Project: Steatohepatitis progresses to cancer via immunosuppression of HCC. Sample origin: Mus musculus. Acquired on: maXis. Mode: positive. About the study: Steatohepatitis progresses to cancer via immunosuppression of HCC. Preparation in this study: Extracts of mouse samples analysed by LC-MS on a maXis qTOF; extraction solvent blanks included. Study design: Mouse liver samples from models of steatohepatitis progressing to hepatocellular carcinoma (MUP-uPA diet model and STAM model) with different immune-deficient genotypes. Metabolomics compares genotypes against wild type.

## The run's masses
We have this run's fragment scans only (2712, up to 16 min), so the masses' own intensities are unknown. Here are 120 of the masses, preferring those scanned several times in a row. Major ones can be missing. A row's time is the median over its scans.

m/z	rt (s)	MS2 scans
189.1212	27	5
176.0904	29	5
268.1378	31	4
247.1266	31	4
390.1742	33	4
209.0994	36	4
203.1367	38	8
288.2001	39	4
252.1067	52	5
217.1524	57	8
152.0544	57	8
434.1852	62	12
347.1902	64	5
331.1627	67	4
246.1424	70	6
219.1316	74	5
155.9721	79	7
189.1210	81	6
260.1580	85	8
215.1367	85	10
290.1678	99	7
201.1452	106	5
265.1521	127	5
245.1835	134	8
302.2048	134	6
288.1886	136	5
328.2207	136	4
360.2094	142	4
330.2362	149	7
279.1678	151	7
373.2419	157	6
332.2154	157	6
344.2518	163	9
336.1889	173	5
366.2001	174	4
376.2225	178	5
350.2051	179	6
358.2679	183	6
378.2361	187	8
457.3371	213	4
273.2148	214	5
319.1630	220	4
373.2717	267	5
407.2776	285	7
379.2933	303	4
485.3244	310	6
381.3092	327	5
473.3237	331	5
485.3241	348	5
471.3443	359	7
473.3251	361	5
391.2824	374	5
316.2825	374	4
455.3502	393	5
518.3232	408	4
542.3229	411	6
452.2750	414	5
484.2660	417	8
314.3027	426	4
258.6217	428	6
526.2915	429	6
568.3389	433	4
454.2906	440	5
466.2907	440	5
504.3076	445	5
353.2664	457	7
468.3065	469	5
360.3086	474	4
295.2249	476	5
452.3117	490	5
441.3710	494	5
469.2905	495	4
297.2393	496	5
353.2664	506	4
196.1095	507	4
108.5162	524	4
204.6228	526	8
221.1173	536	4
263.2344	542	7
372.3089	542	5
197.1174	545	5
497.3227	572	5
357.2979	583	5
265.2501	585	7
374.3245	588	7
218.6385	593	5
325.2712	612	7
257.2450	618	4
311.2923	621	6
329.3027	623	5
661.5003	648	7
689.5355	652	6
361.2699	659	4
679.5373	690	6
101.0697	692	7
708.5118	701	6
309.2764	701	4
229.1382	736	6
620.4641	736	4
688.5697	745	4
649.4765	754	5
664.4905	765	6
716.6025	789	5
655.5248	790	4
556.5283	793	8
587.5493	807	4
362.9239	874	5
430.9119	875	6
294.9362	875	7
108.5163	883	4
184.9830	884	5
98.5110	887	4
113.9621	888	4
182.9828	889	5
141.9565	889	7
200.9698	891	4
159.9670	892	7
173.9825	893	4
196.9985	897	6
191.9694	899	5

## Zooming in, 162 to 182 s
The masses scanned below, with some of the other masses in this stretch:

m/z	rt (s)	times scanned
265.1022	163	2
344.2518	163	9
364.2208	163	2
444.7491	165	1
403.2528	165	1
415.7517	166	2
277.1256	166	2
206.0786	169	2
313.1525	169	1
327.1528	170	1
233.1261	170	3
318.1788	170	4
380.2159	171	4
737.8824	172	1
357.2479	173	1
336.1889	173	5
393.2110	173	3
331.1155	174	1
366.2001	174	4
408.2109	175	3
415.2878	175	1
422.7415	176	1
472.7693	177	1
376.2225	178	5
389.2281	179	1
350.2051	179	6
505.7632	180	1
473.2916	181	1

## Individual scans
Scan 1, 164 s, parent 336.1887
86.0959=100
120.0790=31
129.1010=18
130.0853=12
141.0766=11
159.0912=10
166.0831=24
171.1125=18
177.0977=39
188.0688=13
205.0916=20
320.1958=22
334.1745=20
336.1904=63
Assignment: Best ion formula, uncertain: C17H26N3O4+.
Candidates for C17H25N3O4 [M+H]+, with the chance of each: Leu-Gly-Phe, CC(C)CC(N)C(=O)NCC(=O)NC(Cc1ccccc1)C(=O)O 0.38; Gly-Leu-Phe, CC(C)CC(NC(=O)CN)C(=O)NC(Cc1ccccc1)C(=O)O 0.05; Ile-Gly-Phe, CCC(C)C(N)C(=O)NCC(=O)NC(Cc1ccccc1)C(=O)O 0.04; other 0.53
Annotated peaks: 86.0959 C5H12N+; 120.0790 C8H10N+; 129.1010 C6H13N2O+; 130.0853 C6H12NO2+; 159.0912 C10H11N2+; 166.0831 C9H12NO2+; 171.1125 C8H15N2O2+; 188.0688 C11H10NO2+; 336.1904 precursor

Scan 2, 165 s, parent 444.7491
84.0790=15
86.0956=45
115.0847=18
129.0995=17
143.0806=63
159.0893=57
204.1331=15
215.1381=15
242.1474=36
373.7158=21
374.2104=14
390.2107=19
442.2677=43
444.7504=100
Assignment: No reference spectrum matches. No confident formula. Small ions: 115.0847 C5H11N2O+, 86.0956 C5H12N+, 84.0790 C5H10N+. Commonly read as 86.0956 (leucine or isoleucine immonium), 84.0790 (lysine or pipecolate immonium), though other structures fit.

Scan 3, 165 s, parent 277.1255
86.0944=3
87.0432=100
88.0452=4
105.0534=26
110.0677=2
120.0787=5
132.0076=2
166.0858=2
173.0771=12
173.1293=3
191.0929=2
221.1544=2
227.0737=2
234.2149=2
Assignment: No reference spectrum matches. No confident formula. Small ions: 105.0534 C4H9O3+, 87.0432 C4H7O2+.

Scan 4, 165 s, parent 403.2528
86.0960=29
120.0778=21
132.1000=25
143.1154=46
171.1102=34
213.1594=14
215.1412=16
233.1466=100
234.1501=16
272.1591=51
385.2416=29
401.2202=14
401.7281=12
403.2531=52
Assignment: Ion C18H35N4O6+, likely [M+H]+ of C18H34N4O6; structure open.
Annotated peaks: 86.0960 C5H12N+; 132.1000 C6H14NO2+; 143.1154 C7H15N2O+; 171.1102 C8H15N2O2+; 213.1594 C11H21N2O2+; 215.1412 C15H19O+; 233.1466 C10H21N2O4+; 272.1591 C12H22N3O4+; 385.2416 C18H33N4O5+; 403.2531 precursor

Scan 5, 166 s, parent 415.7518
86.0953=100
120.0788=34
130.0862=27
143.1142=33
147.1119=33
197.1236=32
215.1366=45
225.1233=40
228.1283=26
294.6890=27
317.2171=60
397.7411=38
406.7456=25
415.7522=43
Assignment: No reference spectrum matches. No confident formula. Losses from the precursor: H2O to 397.7411. Small ions: 130.0862 C6H12NO2+, 86.0953 C5H12N+. Commonly read as 86.0953 (leucine or isoleucine immonium), though other structures fit.

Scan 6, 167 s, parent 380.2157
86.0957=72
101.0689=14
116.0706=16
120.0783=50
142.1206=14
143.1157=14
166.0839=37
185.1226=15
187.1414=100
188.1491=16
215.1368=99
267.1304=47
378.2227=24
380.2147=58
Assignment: Ion C19H30N3O5+, likely [M+H]+ of C19H29N3O5; structure open. A better scan would help confirm this.
Candidates for C19H29N3O5 [M+H]+, with the chance of each: Thr-Ile-Phe, CCC(C)C(NC(=O)C(N)C(C)O)C(=O)NC(Cc1ccccc1)C(=O)O 0.11; Thr-Leu-Phe, CC(C)CC(NC(=O)C(N)C(C)O)C(=O)NC(Cc1ccccc1)C(=O)O 0.06; Leu-Thr-Phe, CC(C)CC(N)C(=O)NC(C(=O)NC(Cc1ccccc1)C(=O)O)C(C)O 0.04; other 0.79
Annotated peaks: 86.0957 C5H12N+; 101.0689 C4H9N2O+; 116.0706 C5H10NO2+; 120.0783 C8H10N+; 142.1206 C8H16NO+; 143.1157 C7H15N2O+; 166.0839 C9H12NO2+; 187.1414 C9H19N2O2+; 215.1368 C10H19N2O3+; 267.1304 C13H19N2O4+; 380.2147 precursor

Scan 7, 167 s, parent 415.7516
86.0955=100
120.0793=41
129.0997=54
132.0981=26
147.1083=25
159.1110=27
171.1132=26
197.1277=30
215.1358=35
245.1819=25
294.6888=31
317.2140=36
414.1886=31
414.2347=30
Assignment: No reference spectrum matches. No confident formula. Small ions: 86.0955 C5H12N+. Commonly read as 86.0955 (leucine or isoleucine immonium), though other structures fit.

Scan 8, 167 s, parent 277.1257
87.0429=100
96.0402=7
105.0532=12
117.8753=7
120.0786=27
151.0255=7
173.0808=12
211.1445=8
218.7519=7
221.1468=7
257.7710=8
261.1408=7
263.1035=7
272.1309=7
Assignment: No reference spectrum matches. No confident formula. Small ions: 105.0532 C4H9O3+, 87.0429 C4H7O2+.

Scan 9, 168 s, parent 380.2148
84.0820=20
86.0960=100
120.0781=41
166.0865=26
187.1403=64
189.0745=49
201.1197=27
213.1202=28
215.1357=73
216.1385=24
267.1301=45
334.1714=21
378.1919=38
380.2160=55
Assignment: Ion C19H30N3O5+, likely [M+H]+ of C19H29N3O5; structure open. A better scan would help confirm this.
Candidates for C19H29N3O5 [M+H]+, with the chance of each: Thr-Ile-Phe, CCC(C)C(NC(=O)C(N)C(C)O)C(=O)NC(Cc1ccccc1)C(=O)O 0.12; Thr-Leu-Phe, CC(C)CC(NC(=O)C(N)C(C)O)C(=O)NC(Cc1ccccc1)C(=O)O 0.08; Leu-Thr-Phe, CC(C)CC(N)C(=O)NC(C(=O)NC(Cc1ccccc1)C(=O)O)C(C)O 0.06; Ile-Thr-Phe, CCC(C)C(N)C(=O)NC(C(=O)NC(Cc1ccccc1)C(=O)O)C(C)O 0.04; other 0.70
Annotated peaks: 86.0960 C5H12N+; 120.0781 C8H10N+; 189.0745 C8H13O5+; 201.1197 C9H17N2O3+; 213.1202 C10H17N2O3+; 215.1357 C10H19N2O3+; 267.1301 C13H19N2O4+; 334.1714 C17H24N3O4+; 380.2160 precursor

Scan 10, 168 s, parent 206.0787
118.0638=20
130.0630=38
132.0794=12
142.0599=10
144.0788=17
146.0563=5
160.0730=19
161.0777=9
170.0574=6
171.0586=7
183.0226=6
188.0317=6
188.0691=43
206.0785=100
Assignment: [M+H]+ of C11H11NO3, probably Indolelactic acid, O=C(O)C(O)Cc1c[nH]c2ccccc12. Likely class: Indoles and derivatives.
Candidates for C11H11NO3 [M+H]+, with the chance of each: Indolelactic acid, O=C(O)C(O)Cc1c[nH]c2ccccc12 0.87; other 0.13
Annotated peaks: 118.0638 C8H8N+; 130.0630 C9H8N+ indolylmethyl (quinolinium); 132.0794 C9H10N+; 144.0788 C10H10N+; 160.0730 C10H10NO+; 170.0574 C11H8NO+; 188.0691 C11H10NO2+; 206.0785 precursor

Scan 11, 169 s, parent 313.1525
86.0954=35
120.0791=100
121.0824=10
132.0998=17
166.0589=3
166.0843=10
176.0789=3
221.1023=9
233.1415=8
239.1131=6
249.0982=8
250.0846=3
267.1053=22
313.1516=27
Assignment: [M+H]+ of C18H20N2O3; a weak lead is Phe-Phe, NC(Cc1ccccc1)C(=O)NC(Cc1ccccc1)C(=O)O or something close to it. A better scan would help confirm this.
Annotated peaks: 86.0954 C5H12N+; 120.0791 C8H10N+; 132.0998 C6H14NO2+; 166.0843 C9H12NO2+; 249.0982 C16H13N2O+; 313.1516 precursor

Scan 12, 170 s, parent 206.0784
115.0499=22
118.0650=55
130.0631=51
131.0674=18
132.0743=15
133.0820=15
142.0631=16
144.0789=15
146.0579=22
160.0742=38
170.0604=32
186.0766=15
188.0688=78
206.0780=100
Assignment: Tentatively Indolelactic acid, O=C(O)C(O)Cc1c[nH]c2ccccc12 (C11H11NO3, [M+H]+).
Candidates for C11H11NO3 [M+H]+, with the chance of each: Indolelactic acid, O=C(O)C(O)Cc1c[nH]c2ccccc12 0.58; other 0.42
Annotated peaks: 118.0650 C8H8N+; 130.0631 C9H8N+; 142.0631 C10H8N+; 144.0789 C10H10N+; 146.0579 C9H8NO+; 160.0742 C10H10NO+; 188.0688 C11H10NO2+; 206.0780 precursor

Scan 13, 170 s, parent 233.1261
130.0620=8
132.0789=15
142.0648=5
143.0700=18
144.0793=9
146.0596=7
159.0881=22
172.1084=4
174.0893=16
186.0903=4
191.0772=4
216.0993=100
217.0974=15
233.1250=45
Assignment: [M+H]+ of C13H16N2O2, probably Tryptophan ethyl ester, CCOC(=O)C(N)Cc1c[nH]c2ccccc12. Likely class: Carboxylic acids and derivatives.
Candidates for C13H16N2O2 [M+H]+, with the chance of each: Tryptophan ethyl ester, CCOC(=O)C(N)Cc1c[nH]c2ccccc12 0.84; other 0.16
Annotated peaks: 132.0789 C9H10N+; 142.0648 C10H8N+; 144.0793 C10H10N+; 146.0596 C9H8NO+; 174.0893 C11H12NO+; 216.0993 C13H14NO2+; 233.1250 precursor

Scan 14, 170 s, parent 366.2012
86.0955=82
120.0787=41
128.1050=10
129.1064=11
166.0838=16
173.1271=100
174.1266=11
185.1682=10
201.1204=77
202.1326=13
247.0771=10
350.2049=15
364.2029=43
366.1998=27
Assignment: Best ion formula, uncertain: C18H28N3O5+.
Candidates for C18H27N3O5 [M+H]+, with the chance of each: Ser-Leu-Phe, CC(C)CC(NC(=O)C(N)CO)C(=O)NC(Cc1ccccc1)C(=O)O 0.14; Leu-Ser-Phe, CC(C)CC(N)C(=O)NC(CO)C(=O)NC(Cc1ccccc1)C(=O)O 0.12; Ser-Ile-Phe, CCC(C)C(NC(=O)C(N)CO)C(=O)NC(Cc1ccccc1)C(=O)O 0.11; CC(C)CC(NC(=O)C(O)CN)C(=O)NC(Cc1ccccc1)C(=O)O 0.07; Thr-Val-Phe, CC(C)C(NC(=O)C(N)C(C)O)C(=O)NC(Cc1ccccc1)C(=O)O 0.04; other 0.52
Annotated peaks: 86.0955 C5H12N+; 120.0787 C8H10N+; 128.1050 C7H14NO+; 166.0838 C9H12NO2+; 173.1271 C8H17N2O2+; 174.1266 C12H16N+; 201.1204 C9H17N2O3+; 202.1326 C12H16N3+; 366.1998 precursor

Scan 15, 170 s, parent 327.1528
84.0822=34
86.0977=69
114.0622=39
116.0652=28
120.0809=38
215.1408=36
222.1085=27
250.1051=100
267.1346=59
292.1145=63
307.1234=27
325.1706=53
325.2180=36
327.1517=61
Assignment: Best ion formula, uncertain: C15H23N2O6+. A better scan would help confirm this.

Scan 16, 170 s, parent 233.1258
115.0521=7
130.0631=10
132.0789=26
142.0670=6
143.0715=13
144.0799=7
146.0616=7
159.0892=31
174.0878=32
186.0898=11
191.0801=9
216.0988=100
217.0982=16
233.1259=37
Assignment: [M+H]+ of C13H16N2O2, probably Tryptophan ethyl ester, CCOC(=O)C(N)Cc1c[nH]c2ccccc12.
Candidates for C13H16N2O2 [M+H]+, with the chance of each: Tryptophan ethyl ester, CCOC(=O)C(N)Cc1c[nH]c2ccccc12 0.82; other 0.18
Annotated peaks: 115.0521 C9H7+; 130.0631 C9H8N+ indolylmethyl (quinolinium); 132.0789 C9H10N+; 144.0799 C10H10N+; 159.0892 C10H11N2+ tryptophan immonium; 186.0898 C12H12NO+; 191.0801 C10H11N2O2+; 216.0988 C13H14NO2+; 233.1259 precursor

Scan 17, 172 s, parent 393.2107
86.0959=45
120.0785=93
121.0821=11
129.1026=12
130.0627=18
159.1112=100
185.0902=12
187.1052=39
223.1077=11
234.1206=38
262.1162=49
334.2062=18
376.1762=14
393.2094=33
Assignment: Ion C19H29N4O5+, likely [M+H]+ of C19H28N4O5; structure open. A better scan would help confirm this.
Candidates for C19H28N4O5 [M+H]+, with the chance of each: Asn-Ile-Phe, CCC(C)C(NC(=O)C(N)CC(N)=O)C(=O)NC(Cc1ccccc1)C(=O)O 0.04; Phe-Asn-Ile, CCC(C)C(NC(=O)C(CC(N)=O)NC(=O)C(N)Cc1ccccc1)C(=O)O 0.03; Asn-Leu-Phe, CC(C)CC(NC(=O)C(N)CC(N)=O)C(=O)NC(Cc1ccccc1)C(=O)O 0.03; other 0.90
Annotated peaks: 86.0959 C5H12N+; 120.0785 C8H10N+; 129.1026 C6H13N2O+; 130.0627 C9H8N+; 159.1112 C7H15N2O2+; 185.0902 C8H13N2O3+; 187.1052 C8H15N2O3+; 234.1206 C12H16N3O2+; 262.1162 C13H16N3O3+; 334.2062 C18H28N3O3+; 393.2094 precursor

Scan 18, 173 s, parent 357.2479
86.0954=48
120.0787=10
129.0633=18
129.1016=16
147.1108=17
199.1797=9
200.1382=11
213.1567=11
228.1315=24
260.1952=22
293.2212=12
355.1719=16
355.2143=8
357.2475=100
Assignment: Best ion formula, uncertain: C17H33N4O4+.
Annotated peaks: 86.0954 C5H12N+; 120.0787 C8H10N+; 129.0633 C5H9N2O2+; 129.1016 C6H13N2O+; 147.1108 C6H15N2O2+; 199.1797 C11H23N2O+; 200.1382 C9H18N3O2+; 213.1567 C11H21N2O2+; 228.1315 C10H18N3O3+; 260.1952 C12H26N3O3+; 357.2475 precursor

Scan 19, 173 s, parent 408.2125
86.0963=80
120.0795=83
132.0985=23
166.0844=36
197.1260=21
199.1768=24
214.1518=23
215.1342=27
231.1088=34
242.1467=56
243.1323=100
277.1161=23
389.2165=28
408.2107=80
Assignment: Ion C20H30N3O6+, likely [M+H]+ of C20H29N3O6; structure open.
Candidates for C20H29N3O6 [M+H]+, with the chance of each: Glu-Leu-Phe, CC(C)CC(NC(=O)C(N)CCC(=O)O)C(=O)NC(Cc1ccccc1)C(=O)O 0.07; Leu-Glu-Phe, CC(C)CC(N)C(=O)NC(CCC(=O)O)C(=O)NC(Cc1ccccc1)C(=O)O 0.06; Glu-Ile-Phe, CCC(C)C(NC(=O)C(N)CCC(=O)O)C(=O)NC(Cc1ccccc1)C(=O)O 0.04; Ile-Glu-Phe, CCC(C)C(N)C(=O)NC(CCC(=O)O)C(=O)NC(Cc1ccccc1)C(=O)O 0.03; Glu-Phe-Leu, CC(C)CC(NC(=O)C(Cc1ccccc1)NC(=O)C(N)CCC(=O)O)C(=O)O 0.03; other 0.77
Annotated peaks: 86.0963 C5H12N+; 120.0795 C8H10N+; 166.0844 C9H12NO2+; 197.1260 C10H17N2O2+; 199.1768 C11H23N2O+; 214.1518 C10H20N3O2+; 231.1088 C13H15N2O2+; 242.1467 C11H20N3O3+; 243.1323 C11H19N2O4+; 277.1161 C14H17N2O4+; 408.2107 precursor

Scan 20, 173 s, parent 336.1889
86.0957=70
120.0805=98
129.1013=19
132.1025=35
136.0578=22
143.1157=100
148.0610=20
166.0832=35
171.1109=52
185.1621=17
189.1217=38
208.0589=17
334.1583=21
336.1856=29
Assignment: Best ion formula, uncertain: C17H26N3O4+.
Candidates for C17H25N3O4 [M+H]+, with the chance of each: Gly-Leu-Phe, CC(C)CC(NC(=O)CN)C(=O)NC(Cc1ccccc1)C(=O)O 0.21; Leu-Gly-Phe, CC(C)CC(N)C(=O)NCC(=O)NC(Cc1ccccc1)C(=O)O 0.12; Phe-Gly-Leu, CC(C)CC(NC(=O)CNC(=O)C(N)Cc1ccccc1)C(=O)O 0.07; Ile-Gly-Phe, CCC(C)C(N)C(=O)NCC(=O)NC(Cc1ccccc1)C(=O)O 0.05; Gly-Ile-Phe, CCC(C)C(NC(=O)CN)C(=O)NC(Cc1ccccc1)C(=O)O 0.04; other 0.51
Annotated peaks: 86.0957 C5H12N+; 120.0805 C8H10N+; 129.1013 C6H13N2O+; 136.0578 C4H10NO4+; 143.1157 C7H15N2O+; 166.0832 C9H12NO2+; 171.1109 C8H15N2O2+; 185.1621 C10H21N2O+; 189.1217 C8H17N2O3+; 208.0589 C10H10NO4+; 336.1856 precursor

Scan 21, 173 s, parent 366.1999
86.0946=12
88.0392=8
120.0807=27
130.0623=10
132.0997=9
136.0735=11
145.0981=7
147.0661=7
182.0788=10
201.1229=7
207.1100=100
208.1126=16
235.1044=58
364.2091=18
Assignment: Ion C18H28N3O5+, likely [M+H]+ of C18H27N3O5; structure open. A better scan would help confirm this.
Candidates for C18H27N3O5 [M+H]+, with the chance of each: Ser-Leu-Phe, CC(C)CC(NC(=O)C(N)CO)C(=O)NC(Cc1ccccc1)C(=O)O 0.16; Ser-Ile-Phe, CCC(C)C(NC(=O)C(N)CO)C(=O)NC(Cc1ccccc1)C(=O)O 0.13; Leu-Ser-Phe, CC(C)CC(N)C(=O)NC(CO)C(=O)NC(Cc1ccccc1)C(=O)O 0.07; other 0.64
Annotated peaks: 86.0946 C5H12N+; 88.0392 C3H6NO2+; 120.0807 C8H10N+; 132.0997 C6H14NO2+; 136.0735 C8H10NO+; 182.0788 C9H12NO3+; 201.1229 C9H17N2O3+; 207.1100 C11H15N2O2+; 235.1044 C12H15N2O3+

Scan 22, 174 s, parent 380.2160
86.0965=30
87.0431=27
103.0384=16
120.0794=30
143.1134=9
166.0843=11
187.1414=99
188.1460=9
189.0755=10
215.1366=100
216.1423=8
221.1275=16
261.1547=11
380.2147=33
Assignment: [M+H]+ of C19H29N3O5; a weak lead is Thr-Leu-Phe, CC(C)CC(NC(=O)C(N)C(C)O)C(=O)NC(Cc1ccccc1)C(=O)O or something close to it. Likely class: Polypeptides.
Candidates for C19H29N3O5 [M+H]+, with the chance of each: Thr-Leu-Phe, CC(C)CC(NC(=O)C(N)C(C)O)C(=O)NC(Cc1ccccc1)C(=O)O 0.16; Thr-Ile-Phe, CCC(C)C(NC(=O)C(N)C(C)O)C(=O)NC(Cc1ccccc1)C(=O)O 0.08; other 0.76
Annotated peaks: 86.0965 C5H12N+; 87.0431 C4H7O2+; 103.0384 C4H7O3+; 120.0794 C8H10N+; 166.0843 C9H12NO2+; 187.1414 C9H19N2O2+; 189.0755 C8H13O5+; 215.1366 C10H19N2O3+; 221.1275 C12H17N2O2+; 380.2147 precursor

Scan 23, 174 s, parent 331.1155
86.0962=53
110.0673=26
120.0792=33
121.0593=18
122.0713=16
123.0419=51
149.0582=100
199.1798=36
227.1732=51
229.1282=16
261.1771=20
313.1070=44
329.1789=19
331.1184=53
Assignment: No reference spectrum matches. No confident formula. Small ions: 86.0962 C5H12N+. Commonly read as 86.0962 (leucine or isoleucine immonium), though other structures fit.

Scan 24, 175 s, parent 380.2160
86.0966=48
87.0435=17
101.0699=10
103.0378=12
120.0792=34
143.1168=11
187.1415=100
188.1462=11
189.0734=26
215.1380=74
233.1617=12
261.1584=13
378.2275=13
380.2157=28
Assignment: Ion C19H30N3O5+, likely [M+H]+ of C19H29N3O5; structure open. A better scan would help confirm this.
Annotated peaks: 86.0966 C5H12N+; 87.0435 C4H7O2+; 101.0699 C4H9N2O+; 103.0378 C4H7O3+; 120.0792 C8H10N+; 143.1168 C7H15N2O+; 187.1415 C9H19N2O2+; 189.0734 C8H13O5+; 215.1380 C10H19N2O3+; 233.1617 C14H21N2O+; 261.1584 C15H21N2O2+; 380.2157 precursor

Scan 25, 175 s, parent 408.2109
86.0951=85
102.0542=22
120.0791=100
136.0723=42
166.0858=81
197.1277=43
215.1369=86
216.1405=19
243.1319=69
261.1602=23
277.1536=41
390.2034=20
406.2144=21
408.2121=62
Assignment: [M+H]+ of C20H29N3O6; a weak lead is Glu-Ile-Phe, CCC(C)C(NC(=O)C(N)CCC(=O)O)C(=O)NC(Cc1ccccc1)C(=O)O or something close to it. Likely class: Polypeptides.
Candidates for C20H29N3O6 [M+H]+, with the chance of each: Glu-Ile-Phe, CCC(C)C(NC(=O)C(N)CCC(=O)O)C(=O)NC(Cc1ccccc1)C(=O)O 0.13; Glu-Leu-Phe, CC(C)CC(NC(=O)C(N)CCC(=O)O)C(=O)NC(Cc1ccccc1)C(=O)O 0.03; other 0.84
Annotated peaks: 86.0951 C5H12N+; 102.0542 C4H8NO2+; 120.0791 C8H10N+; 166.0858 C9H12NO2+; 197.1277 C10H17N2O2+; 215.1369 C10H19N2O3+; 243.1319 C11H19N2O4+; 277.1536 C15H21N2O3+; 408.2121 precursor

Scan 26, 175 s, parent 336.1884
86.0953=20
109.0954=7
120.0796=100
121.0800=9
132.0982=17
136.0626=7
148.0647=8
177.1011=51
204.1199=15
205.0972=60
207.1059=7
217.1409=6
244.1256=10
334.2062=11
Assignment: [M+H]+ of C17H25N3O4; a weak lead is Gly-Leu-Phe, CC(C)CC(NC(=O)CN)C(=O)NC(Cc1ccccc1)C(=O)O or something close to it.
Annotated peaks: 86.0953 C5H12N+; 120.0796 C8H10N+; 177.1011 C10H13N2O+; 204.1199 C9H18NO4+; 217.1409 C11H21O4+; 244.1256 C10H18N3O4+

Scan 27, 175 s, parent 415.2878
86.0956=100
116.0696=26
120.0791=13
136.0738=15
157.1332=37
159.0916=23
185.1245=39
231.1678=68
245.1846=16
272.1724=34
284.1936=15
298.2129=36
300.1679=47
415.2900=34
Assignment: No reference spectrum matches. No confident formula. Small ions: 157.1332 C8H17N2O+, 116.0696 C5H10NO2+, 86.0956 C5H12N+. Commonly read as 86.0956 (leucine or isoleucine immonium), though other structures fit.

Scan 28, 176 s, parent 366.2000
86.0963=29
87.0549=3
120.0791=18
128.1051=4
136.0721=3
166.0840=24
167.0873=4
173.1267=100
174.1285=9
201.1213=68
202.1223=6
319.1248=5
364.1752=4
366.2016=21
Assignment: Ion C18H28N3O5+, likely [M+H]+ of C18H27N3O5; structure open. A better scan would help confirm this.
Candidates for C18H27N3O5 [M+H]+, with the chance of each: Ser-Leu-Phe, CC(C)CC(NC(=O)C(N)CO)C(=O)NC(Cc1ccccc1)C(=O)O 0.19; Leu-Ser-Phe, CC(C)CC(N)C(=O)NC(CO)C(=O)NC(Cc1ccccc1)C(=O)O 0.14; Ser-Ile-Phe, CCC(C)C(NC(=O)C(N)CO)C(=O)NC(Cc1ccccc1)C(=O)O 0.09; CC(C)CC(NC(=O)C(O)CN)C(=O)NC(Cc1ccccc1)C(=O)O 0.06; Thr-Val-Phe, CC(C)C(NC(=O)C(N)C(C)O)C(=O)NC(Cc1ccccc1)C(=O)O 0.03; other 0.49
Annotated peaks: 86.0963 C5H12N+; 120.0791 C8H10N+; 128.1051 C7H14NO+; 166.0840 C9H12NO2+; 173.1267 C8H17N2O2+; 201.1213 C9H17N2O3+; 366.2016 precursor

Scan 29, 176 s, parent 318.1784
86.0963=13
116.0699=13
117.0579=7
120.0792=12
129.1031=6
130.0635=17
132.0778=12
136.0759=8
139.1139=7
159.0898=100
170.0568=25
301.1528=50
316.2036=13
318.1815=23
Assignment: Ion C17H24N3O3+, likely [M+H]+ of C17H23N3O3; structure open. Likely class: Carboxylic acids and derivatives.
Candidates for C17H23N3O3 [M+H]+, with the chance of each: tryptophylisoleucine, CCC(C)C(NC(=O)C(N)Cc1c[nH]c2ccccc12)C(=O)O 0.38; CC(C)CC(NC(=O)C(N)Cc1c[nH]c2ccccc12)C(=O)O 0.17; other 0.45
Annotated peaks: 86.0963 C5H12N+; 116.0699 C5H10NO2+; 120.0792 C8H10N+; 130.0635 C9H8N+; 136.0759 C8H10NO+; 159.0898 C10H11N2+; 170.0568 C11H8NO+; 301.1528 C17H21N2O3+; 318.1815 precursor

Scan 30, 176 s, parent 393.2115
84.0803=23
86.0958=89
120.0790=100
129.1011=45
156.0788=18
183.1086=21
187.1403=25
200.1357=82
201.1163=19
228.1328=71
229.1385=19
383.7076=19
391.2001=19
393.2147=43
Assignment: Best ion formula, uncertain: C19H29N4O5+.
Candidates for C19H28N4O5 [M+H]+, with the chance of each: Leu-Asn-Phe, CC(C)CC(N)C(=O)NC(CC(N)=O)C(=O)NC(Cc1ccccc1)C(=O)O 0.14; Asn-Ile-Phe, CCC(C)C(NC(=O)C(N)CC(N)=O)C(=O)NC(Cc1ccccc1)C(=O)O 0.06; Ile-Asn-Phe, CCC(C)C(N)C(=O)NC(CC(N)=O)C(=O)NC(Cc1ccccc1)C(=O)O 0.06; Asn-Leu-Phe, CC(C)CC(NC(=O)C(N)CC(N)=O)C(=O)NC(Cc1ccccc1)C(=O)O 0.05; other 0.69
Annotated peaks: 84.0803 C5H10N+; 86.0958 C5H12N+; 120.0790 C8H10N+; 129.1011 C6H13N2O+; 156.0788 C11H10N+; 183.1086 C4H15N4O4+; 200.1357 C9H18N3O2+; 228.1328 C10H18N3O3+

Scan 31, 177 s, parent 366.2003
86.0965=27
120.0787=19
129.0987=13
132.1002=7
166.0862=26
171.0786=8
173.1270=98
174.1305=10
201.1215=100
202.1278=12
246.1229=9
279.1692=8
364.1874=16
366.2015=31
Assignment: Ion C18H28N3O5+, likely [M+H]+ of C18H27N3O5; structure open.
Candidates for C18H27N3O5 [M+H]+, with the chance of each: Ser-Leu-Phe, CC(C)CC(NC(=O)C(N)CO)C(=O)NC(Cc1ccccc1)C(=O)O 0.08; Ser-Ile-Phe, CCC(C)C(NC(=O)C(N)CO)C(=O)NC(Cc1ccccc1)C(=O)O 0.05; other 0.87
Annotated peaks: 86.0965 C5H12N+; 120.0787 C8H10N+; 132.1002 C6H14NO2+; 166.0862 C9H12NO2+; 171.0786 C12H11O+; 173.1270 C8H17N2O2+; 201.1215 C9H17N2O3+; 279.1692 C15H23N2O3+; 366.2015 precursor

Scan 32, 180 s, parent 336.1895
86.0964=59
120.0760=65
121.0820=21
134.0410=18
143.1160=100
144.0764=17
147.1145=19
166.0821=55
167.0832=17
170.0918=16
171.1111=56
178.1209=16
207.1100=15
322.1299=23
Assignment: Best ion formula, uncertain: C17H26N3O4+.
Candidates for C17H25N3O4 [M+H]+, with the chance of each: Gly-Leu-Phe, CC(C)CC(NC(=O)CN)C(=O)NC(Cc1ccccc1)C(=O)O 0.21; Leu-Gly-Phe, CC(C)CC(N)C(=O)NCC(=O)NC(Cc1ccccc1)C(=O)O 0.11; Gly-Ile-Phe, CCC(C)C(NC(=O)CN)C(=O)NC(Cc1ccccc1)C(=O)O 0.05; Ile-Gly-Phe, CCC(C)C(N)C(=O)NCC(=O)NC(Cc1ccccc1)C(=O)O 0.04; other 0.59
Annotated peaks: 86.0964 C5H12N+; 120.0760 C3H10N3O2+; 143.1160 C7H15N2O+; 144.0764 C5H10N3O2+; 147.1145 C11H15+; 166.0821 C4H12N3O4+; 170.0918 C7H12N3O2+; 171.1111 C8H15N2O2+; 178.1209 C11H16NO+; 207.1100 C11H15N2O2+

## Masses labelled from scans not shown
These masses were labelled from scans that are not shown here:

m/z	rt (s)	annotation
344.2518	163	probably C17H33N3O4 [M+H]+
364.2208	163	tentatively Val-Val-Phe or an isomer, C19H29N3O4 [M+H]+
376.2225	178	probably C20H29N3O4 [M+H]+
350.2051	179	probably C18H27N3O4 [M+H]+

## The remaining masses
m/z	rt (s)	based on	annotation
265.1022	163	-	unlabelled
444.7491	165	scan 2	unlabelled
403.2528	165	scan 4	probably C18H34N4O6 [M+H]+
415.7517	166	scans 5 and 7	unlabelled
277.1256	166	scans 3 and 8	unlabelled
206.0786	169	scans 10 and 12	likely Indolelactic acid, C11H11NO3 [M+H]+
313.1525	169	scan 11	tentatively Phe-Phe or an isomer, C18H20N2O3 [M+H]+
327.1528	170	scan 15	tentatively C15H23N2O6+
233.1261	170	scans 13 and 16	likely Tryptophan ethyl ester, C13H16N2O2 [M+H]+
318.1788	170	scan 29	probably C17H23N3O3 [M+H]+
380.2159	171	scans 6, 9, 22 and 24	tentatively Thr-Leu-Phe or an isomer, C19H29N3O5 [M+H]+
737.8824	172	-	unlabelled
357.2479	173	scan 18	tentatively C17H33N4O4+
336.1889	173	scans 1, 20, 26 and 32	tentatively Gly-Leu-Phe or an isomer, C17H25N3O4 [M+H]+
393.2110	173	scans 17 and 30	probably C19H28N4O5 [M+H]+
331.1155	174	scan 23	unlabelled
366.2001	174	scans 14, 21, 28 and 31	probably C18H27N3O5 [M+H]+
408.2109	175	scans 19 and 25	tentatively Glu-Ile-Phe or an isomer, C20H29N3O6 [M+H]+
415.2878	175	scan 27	unlabelled
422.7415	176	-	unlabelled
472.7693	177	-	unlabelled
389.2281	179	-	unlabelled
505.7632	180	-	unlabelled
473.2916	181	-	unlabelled